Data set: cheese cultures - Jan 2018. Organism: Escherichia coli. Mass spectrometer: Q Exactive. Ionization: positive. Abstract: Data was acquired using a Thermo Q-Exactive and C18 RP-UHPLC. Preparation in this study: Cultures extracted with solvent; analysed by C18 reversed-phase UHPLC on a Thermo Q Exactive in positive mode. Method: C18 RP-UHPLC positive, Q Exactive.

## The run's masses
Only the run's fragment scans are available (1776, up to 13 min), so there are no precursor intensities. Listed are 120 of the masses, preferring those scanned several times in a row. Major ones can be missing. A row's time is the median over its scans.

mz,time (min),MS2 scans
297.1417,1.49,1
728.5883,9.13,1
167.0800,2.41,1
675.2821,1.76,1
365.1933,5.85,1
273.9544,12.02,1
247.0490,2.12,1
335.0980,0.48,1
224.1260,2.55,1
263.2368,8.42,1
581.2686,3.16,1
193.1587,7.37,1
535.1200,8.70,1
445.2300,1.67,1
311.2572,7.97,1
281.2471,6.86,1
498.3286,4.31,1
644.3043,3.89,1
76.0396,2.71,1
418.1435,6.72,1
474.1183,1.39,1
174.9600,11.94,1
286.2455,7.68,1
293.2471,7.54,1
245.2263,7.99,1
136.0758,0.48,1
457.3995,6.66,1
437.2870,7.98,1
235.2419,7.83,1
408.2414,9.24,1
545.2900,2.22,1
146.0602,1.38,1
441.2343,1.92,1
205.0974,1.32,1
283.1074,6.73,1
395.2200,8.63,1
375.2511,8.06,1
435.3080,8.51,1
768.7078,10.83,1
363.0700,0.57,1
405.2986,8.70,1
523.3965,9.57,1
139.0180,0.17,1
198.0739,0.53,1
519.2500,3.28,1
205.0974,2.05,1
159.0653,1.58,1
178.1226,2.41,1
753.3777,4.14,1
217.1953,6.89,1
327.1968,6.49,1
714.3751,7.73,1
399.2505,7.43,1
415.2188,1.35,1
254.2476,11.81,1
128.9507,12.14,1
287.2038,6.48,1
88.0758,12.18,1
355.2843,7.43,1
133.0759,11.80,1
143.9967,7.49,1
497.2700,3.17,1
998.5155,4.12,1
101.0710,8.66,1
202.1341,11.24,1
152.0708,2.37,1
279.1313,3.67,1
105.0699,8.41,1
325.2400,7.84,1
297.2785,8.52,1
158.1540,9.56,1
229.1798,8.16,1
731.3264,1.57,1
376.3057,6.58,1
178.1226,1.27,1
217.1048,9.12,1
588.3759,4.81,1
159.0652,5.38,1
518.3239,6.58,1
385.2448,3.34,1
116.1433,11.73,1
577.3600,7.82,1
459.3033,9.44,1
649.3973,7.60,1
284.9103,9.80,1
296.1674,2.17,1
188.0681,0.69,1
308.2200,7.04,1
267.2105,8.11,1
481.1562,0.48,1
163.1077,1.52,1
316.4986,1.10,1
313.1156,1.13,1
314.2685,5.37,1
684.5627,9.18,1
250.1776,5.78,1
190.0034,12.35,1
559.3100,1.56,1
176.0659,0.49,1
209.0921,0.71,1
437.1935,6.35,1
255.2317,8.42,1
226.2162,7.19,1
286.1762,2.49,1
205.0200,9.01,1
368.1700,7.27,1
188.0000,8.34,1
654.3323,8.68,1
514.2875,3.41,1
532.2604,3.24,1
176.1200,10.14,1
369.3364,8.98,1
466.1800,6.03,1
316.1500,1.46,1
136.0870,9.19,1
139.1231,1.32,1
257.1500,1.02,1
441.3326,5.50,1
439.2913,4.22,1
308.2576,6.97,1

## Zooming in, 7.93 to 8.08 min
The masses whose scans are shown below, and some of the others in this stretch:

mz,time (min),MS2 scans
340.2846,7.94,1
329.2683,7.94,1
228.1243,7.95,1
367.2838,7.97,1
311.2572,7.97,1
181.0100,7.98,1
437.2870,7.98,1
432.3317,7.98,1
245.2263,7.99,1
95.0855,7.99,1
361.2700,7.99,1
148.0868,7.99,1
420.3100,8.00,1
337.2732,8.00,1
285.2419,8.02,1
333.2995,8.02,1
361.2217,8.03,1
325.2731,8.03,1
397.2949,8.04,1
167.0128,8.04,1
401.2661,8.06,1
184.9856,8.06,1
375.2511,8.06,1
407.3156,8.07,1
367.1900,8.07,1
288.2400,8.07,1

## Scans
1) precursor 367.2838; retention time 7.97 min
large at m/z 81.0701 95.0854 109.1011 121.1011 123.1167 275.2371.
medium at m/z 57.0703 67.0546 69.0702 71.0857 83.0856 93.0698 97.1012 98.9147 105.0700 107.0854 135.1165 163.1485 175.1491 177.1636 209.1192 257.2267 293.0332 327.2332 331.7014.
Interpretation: Tentatively the lipid MG 19:3 (C22H38O4, [M+H]+). Estimated probability 0.56.
Peaks: m/z 57.0703 C4H9+ | m/z 67.0546 C5H7+ | m/z 69.0702 C5H9+ | m/z 71.0857 C5H11+ | m/z 81.0701 C6H9+ | m/z 83.0856 C6H11+ | m/z 93.0698 C7H9+ | m/z 95.0854 C7H11+ | m/z 97.1012 C7H13+ | m/z 105.0700 C8H9+ | m/z 107.0854 C8H11+ | m/z 109.1011 C8H13+ | m/z 121.1011 C9H13+ | m/z 123.1167 C9H15+ | m/z 135.1165 C10H15+ | m/z 163.1485 C12H19+ | m/z 175.1491 C13H19+ | m/z 177.1636 C13H21+ | m/z 257.2267 C19H29+ | m/z 275.2371 C19H31O+

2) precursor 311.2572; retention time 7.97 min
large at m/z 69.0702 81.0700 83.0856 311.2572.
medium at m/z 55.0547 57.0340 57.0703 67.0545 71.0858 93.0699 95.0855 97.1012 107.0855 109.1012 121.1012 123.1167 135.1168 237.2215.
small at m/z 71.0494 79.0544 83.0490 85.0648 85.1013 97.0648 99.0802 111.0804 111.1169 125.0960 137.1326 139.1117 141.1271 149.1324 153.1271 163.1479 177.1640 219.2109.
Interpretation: The ion is C19H35O3+. Estimated probability 1.00. Likely class: Glycerolipids.
Peaks: m/z 55.0547 C4H7+ | m/z 57.0340 C3H5O+ | m/z 57.0703 C4H9+ | m/z 67.0545 C5H7+ | m/z 69.0702 C5H9+ | m/z 71.0494 C4H7O+ | m/z 71.0858 C5H11+ | m/z 79.0544 C6H7+ | m/z 81.0700 C6H9+ | m/z 83.0856 C6H11+ | m/z 85.0648 C5H9O+ | m/z 85.1013 C6H13+ | m/z 93.0699 C7H9+ | m/z 95.0855 C7H11+ | m/z 97.0648 C6H9O+ | m/z 97.1012 C7H13+ | m/z 107.0855 C8H11+ | m/z 109.1012 C8H13+ | m/z 111.0804 C7H11O+ | m/z 111.1169 C8H15+ | m/z 121.1012 C9H13+ | m/z 123.1167 C9H15+ | m/z 125.0960 C8H13O+ | m/z 135.1168 C10H15+ | m/z 137.1326 C10H17+ | m/z 139.1117 C9H15O+ | m/z 149.1324 C11H17+ | m/z 163.1479 C12H19+ | m/z 177.1640 C13H21+ | m/z 219.2109 C16H27+ | m/z 237.2215 C16H29O+ | m/z 311.2572 C19H35O3+ (precursor)

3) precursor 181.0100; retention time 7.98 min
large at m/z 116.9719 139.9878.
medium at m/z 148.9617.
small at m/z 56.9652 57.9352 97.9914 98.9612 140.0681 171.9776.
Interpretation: Likely inorganic or metal-containing ion. Estimated probability 0.80.

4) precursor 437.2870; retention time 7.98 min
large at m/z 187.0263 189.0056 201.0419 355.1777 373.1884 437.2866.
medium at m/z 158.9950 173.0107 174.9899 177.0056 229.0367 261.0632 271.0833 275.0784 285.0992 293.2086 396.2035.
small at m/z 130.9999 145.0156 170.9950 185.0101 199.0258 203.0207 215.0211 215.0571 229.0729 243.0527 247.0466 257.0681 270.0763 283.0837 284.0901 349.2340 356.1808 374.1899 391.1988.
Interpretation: The ion is C23H42NaO6+. Another ion of the same compound would help confirm this. Some main peaks are unassigned, so the spectrum may be mixed.

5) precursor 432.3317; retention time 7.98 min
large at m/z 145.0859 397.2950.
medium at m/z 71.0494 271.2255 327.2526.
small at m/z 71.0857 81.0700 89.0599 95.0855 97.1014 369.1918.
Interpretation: Ion formula probably C23H46NO6+.
Peaks: m/z 71.0494 C4H7O+ | m/z 71.0857 C5H11+ | m/z 81.0700 C6H9+ | m/z 95.0855 C7H11+ | m/z 97.1014 C7H13+ | m/z 145.0859 C7H13O3+ | m/z 327.2526 C19H35O4+ | m/z 397.2950 C23H41O5+

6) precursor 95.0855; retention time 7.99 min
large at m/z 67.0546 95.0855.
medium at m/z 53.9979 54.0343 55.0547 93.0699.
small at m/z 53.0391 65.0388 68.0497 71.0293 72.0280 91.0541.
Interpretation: The ion is C7H11+. This scan alone may not settle the call. Estimated probability 0.93.
Peaks: m/z 55.0547 C4H7+ | m/z 67.0546 C5H7+ | m/z 95.0855 C7H11+ (precursor)

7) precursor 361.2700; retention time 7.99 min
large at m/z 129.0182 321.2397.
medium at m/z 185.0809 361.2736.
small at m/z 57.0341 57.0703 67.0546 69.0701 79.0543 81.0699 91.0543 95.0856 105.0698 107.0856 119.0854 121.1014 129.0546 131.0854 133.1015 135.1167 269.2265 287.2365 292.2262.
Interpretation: Small ions: 133.1015 C10H13+, 131.0854 C10H11+, 119.0854 C9H11+, 105.0698 C8H9+, 81.0699 C6H9+.

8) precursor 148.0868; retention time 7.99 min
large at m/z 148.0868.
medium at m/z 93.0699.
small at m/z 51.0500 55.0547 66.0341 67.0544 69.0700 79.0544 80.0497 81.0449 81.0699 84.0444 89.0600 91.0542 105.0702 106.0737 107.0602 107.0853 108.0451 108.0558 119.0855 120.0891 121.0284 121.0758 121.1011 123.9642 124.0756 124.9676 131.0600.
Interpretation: The ion is C8H10N3+.

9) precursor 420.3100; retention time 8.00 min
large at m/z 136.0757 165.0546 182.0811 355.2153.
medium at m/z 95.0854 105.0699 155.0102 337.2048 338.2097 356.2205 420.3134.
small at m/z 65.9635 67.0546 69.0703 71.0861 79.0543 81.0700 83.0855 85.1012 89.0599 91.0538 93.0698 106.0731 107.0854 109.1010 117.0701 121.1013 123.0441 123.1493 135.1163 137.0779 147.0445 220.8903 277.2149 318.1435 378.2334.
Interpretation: [M+H]+ of C25H41NO4. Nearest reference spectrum Tyr-C16:0, CCCCCCCCCCCCCCCC(=O)NC(Cc1ccc(O)cc1)C(=O)O; the fit is partial, so an isomer is as likely. Chain isomers are possible.
Peaks: m/z 67.0546 C5H7+ | m/z 69.0703 C5H9+ | m/z 71.0861 C5H11+ | m/z 81.0700 C6H9+ | m/z 83.0855 C6H11+ | m/z 91.0538 C7H7+ | m/z 95.0854 C7H11+ | m/z 109.1010 C8H13+ | m/z 123.0441 C7H7O2+ | m/z 136.0757 C8H10NO+ | m/z 147.0445 C9H7O2+ | m/z 165.0546 C9H9O3+ | m/z 182.0811 C9H12NO3+ | m/z 420.3134 C25H42NO4+ (precursor)

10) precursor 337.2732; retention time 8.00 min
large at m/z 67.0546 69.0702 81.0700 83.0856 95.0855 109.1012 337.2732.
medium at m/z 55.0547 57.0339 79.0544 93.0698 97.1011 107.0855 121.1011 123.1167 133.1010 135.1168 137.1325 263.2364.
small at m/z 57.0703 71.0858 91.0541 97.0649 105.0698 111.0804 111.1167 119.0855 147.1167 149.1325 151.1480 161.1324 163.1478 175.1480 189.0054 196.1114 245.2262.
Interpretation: The ion is C21H37O3+. Estimated probability 1.00.
Peaks: m/z 55.0547 C4H7+ | m/z 57.0339 C3H5O+ | m/z 57.0703 C4H9+ | m/z 67.0546 C5H7+ | m/z 69.0702 C5H9+ | m/z 71.0858 C5H11+ | m/z 79.0544 C6H7+ | m/z 81.0700 C6H9+ | m/z 83.0856 C6H11+ | m/z 91.0541 C7H7+ | m/z 93.0698 C7H9+ | m/z 95.0855 C7H11+ | m/z 97.0649 C6H9O+ | m/z 97.1011 C7H13+ | m/z 105.0698 C8H9+ | m/z 107.0855 C8H11+ | m/z 109.1012 C8H13+ | m/z 111.0804 C7H11O+ | m/z 111.1167 C8H15+ | m/z 119.0855 C9H11+ | m/z 121.1011 C9H13+ | m/z 123.1167 C9H15+ | m/z 133.1010 C10H13+ | m/z 135.1168 C10H15+ | m/z 137.1325 C10H17+ | m/z 147.1167 C11H15+ | m/z 149.1325 C11H17+ | m/z 151.1480 C11H19+ | m/z 161.1324 C12H17+ | m/z 163.1478 C12H19+ | m/z 175.1480 C13H19+ | m/z 245.2262 C18H29+ | m/z 263.2364 C18H31O+ | m/z 337.2732 C21H37O3+ (precursor)

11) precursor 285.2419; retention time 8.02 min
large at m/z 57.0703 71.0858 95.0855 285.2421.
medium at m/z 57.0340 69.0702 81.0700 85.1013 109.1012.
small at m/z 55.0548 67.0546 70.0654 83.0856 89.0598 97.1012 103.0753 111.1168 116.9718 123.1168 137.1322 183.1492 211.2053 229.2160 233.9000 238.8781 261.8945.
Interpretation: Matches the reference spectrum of MG 14:0: C17H34O4, ion [M+H-H2O]+. Branching and the place of the chain on the backbone are not determined.
Peaks: m/z 55.0548 C4H7+ | m/z 57.0340 C3H5O+ | m/z 57.0703 C4H9+ | m/z 67.0546 C5H7+ | m/z 69.0702 C5H9+ | m/z 71.0858 C5H11+ | m/z 81.0700 C6H9+ | m/z 83.0856 C6H11+ | m/z 85.1013 C6H13+ | m/z 95.0855 C7H11+ | m/z 97.1012 C7H13+ | m/z 103.0753 C5H11O2+ | m/z 109.1012 C8H13+ | m/z 111.1168 C8H15+ | m/z 123.1168 C9H15+ | m/z 137.1322 C10H17+ | m/z 211.2053 C14H27O+ | m/z 229.2160 C14H29O2+ | m/z 285.2421 C17H33O3+ (precursor)

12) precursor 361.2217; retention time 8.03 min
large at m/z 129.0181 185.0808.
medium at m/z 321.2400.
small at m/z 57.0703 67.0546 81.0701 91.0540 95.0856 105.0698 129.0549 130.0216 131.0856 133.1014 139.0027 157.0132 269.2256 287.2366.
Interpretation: Tributyl citrate, CCCCOC(=O)CC(O)(CC(=O)OCCCC)C(=O)OCCCC or a close isomer (C18H32O7, [M+H]+). Estimated probability 0.96.
Ranked candidates for C18H32O7 [M+H]+: Tributyl citrate, CCCCOC(=O)CC(O)(CC(=O)OCCCC)C(=O)OCCCC, p=0.28 | tris(2-methylpropyl) 2-hydroxypropane-1,2,3-tricarboxylate, CC(C)COC(=O)CC(O)(CC(=O)OCC(C)C)C(=O)OCC(C)C, p=0.04 | something else, p=0.68
Peaks: m/z 57.0703 C4H9+ | m/z 81.0701 C6H9+ | m/z 105.0698 C8H9+ | m/z 129.0181 C5H5O4+ | m/z 129.0549 C6H9O3+ | m/z 157.0132 C6H5O5+ | m/z 185.0808 C9H13O4+

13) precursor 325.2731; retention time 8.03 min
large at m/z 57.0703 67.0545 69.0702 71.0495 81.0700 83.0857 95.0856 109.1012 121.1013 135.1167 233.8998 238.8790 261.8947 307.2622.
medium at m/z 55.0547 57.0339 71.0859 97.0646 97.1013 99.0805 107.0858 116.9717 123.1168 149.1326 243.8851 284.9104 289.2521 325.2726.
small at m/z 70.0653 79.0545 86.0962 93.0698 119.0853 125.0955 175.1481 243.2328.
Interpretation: The ion is C20H37O3+. Estimated probability 1.00.
Peaks: m/z 55.0547 C4H7+ | m/z 57.0339 C3H5O+ | m/z 57.0703 C4H9+ | m/z 67.0545 C5H7+ | m/z 69.0702 C5H9+ | m/z 71.0495 C4H7O+ | m/z 71.0859 C5H11+ | m/z 79.0545 C6H7+ | m/z 81.0700 C6H9+ | m/z 83.0857 C6H11+ | m/z 93.0698 C7H9+ | m/z 95.0856 C7H11+ | m/z 97.0646 C6H9O+ | m/z 97.1013 C7H13+ | m/z 99.0805 C6H11O+ | m/z 107.0858 C8H11+ | m/z 109.1012 C8H13+ | m/z 119.0853 C9H11+ | m/z 121.1013 C9H13+ | m/z 123.1168 C9H15+ | m/z 125.0955 C8H13O+ | m/z 135.1167 C10H15+ | m/z 149.1326 C11H17+ | m/z 175.1481 C13H19+ | m/z 243.2328 C15H31O2+ | m/z 289.2521 C20H33O+ | m/z 307.2622 C20H35O2+ | m/z 325.2726 C20H37O3+ (precursor)

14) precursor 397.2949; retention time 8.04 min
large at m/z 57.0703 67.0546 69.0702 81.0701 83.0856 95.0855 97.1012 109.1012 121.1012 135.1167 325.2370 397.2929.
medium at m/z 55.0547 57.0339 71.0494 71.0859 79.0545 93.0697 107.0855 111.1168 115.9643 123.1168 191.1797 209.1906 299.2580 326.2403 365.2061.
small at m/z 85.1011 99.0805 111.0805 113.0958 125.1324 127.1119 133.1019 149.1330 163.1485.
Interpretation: The ion is C23H41O5+. Estimated probability 0.99.
Peaks: m/z 55.0547 C4H7+ | m/z 57.0339 C3H5O+ | m/z 57.0703 C4H9+ | m/z 67.0546 C5H7+ | m/z 69.0702 C5H9+ | m/z 71.0494 C4H7O+ | m/z 71.0859 C5H11+ | m/z 79.0545 C6H7+ | m/z 81.0701 C6H9+ | m/z 83.0856 C6H11+ | m/z 85.1011 C6H13+ | m/z 93.0697 C7H9+ | m/z 95.0855 C7H11+ | m/z 97.1012 C7H13+ | m/z 99.0805 C6H11O+ | m/z 107.0855 C8H11+ | m/z 109.1012 C8H13+ | m/z 111.0805 C7H11O+ | m/z 111.1168 C8H15+ | m/z 113.0958 C7H13O+ | m/z 121.1012 C9H13+ | m/z 123.1168 C9H15+ | m/z 125.1324 C9H17+ | m/z 127.1119 C8H15O+ | m/z 133.1019 C10H13+ | m/z 135.1167 C10H15+ | m/z 149.1330 C11H17+ | m/z 163.1485 C12H19+ | m/z 191.1797 C14H23+ | m/z 209.1906 C14H25O+ | m/z 299.2580 C18H35O3+ | m/z 325.2370 C19H33O4+ | m/z 397.2929 C23H41O5+ (precursor)

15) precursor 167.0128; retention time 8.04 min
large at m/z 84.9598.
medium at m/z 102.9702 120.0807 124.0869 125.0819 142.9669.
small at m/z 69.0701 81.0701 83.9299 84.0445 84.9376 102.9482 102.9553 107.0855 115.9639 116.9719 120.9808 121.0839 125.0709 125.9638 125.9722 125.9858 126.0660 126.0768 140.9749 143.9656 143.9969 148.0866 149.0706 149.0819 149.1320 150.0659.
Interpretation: Likely inorganic or metal-containing ion. This scan alone may not settle the call. Estimated probability 0.78.

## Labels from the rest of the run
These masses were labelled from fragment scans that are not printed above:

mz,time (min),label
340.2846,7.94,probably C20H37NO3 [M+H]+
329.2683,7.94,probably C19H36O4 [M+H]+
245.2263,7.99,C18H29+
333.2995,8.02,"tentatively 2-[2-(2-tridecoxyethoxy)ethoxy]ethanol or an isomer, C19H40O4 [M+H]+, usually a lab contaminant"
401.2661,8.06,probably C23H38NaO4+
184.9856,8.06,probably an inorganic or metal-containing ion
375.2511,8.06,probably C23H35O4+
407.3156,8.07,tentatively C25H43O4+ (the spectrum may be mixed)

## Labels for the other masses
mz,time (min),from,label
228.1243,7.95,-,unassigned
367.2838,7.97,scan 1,"tentatively MG 19:3, C22H38O4 [M+H]+"
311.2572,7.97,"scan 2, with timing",probably [M+H-H2O]+ of the molecule that gives 329.2683 (C19H36O4)
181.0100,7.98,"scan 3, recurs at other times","probably an inorganic or metal-containing ion (perhaps background, or a peak's tail)"
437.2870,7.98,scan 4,probably C23H42NaO6+ (the spectrum may be mixed)
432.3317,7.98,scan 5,tentatively C23H46NO6+
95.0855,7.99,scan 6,probably C7H11+
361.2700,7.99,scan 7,unassigned
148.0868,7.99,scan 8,probably C8H10N3+
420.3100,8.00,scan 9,"tentatively Tyr-C16:0 or an isomer, C25H41NO4 [M+H]+"
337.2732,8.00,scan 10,C21H37O3+
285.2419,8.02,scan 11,"putatively MG 14:0, C17H34O4 [M+H-H2O]+"
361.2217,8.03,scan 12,"Tributyl citrate or an isomer, C18H32O7 [M+H]+, usually a lab contaminant"
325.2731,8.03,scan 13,C20H37O3+
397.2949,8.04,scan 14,C23H41O5+
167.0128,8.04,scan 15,probably an inorganic or metal-containing ion
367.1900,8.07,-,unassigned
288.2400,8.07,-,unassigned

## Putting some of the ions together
- At 7.94 min, 2 masses probably come from one molecule, C19H36O4: 329.2683 [M+H]+ and 311.2572 [M+H-H2O]+.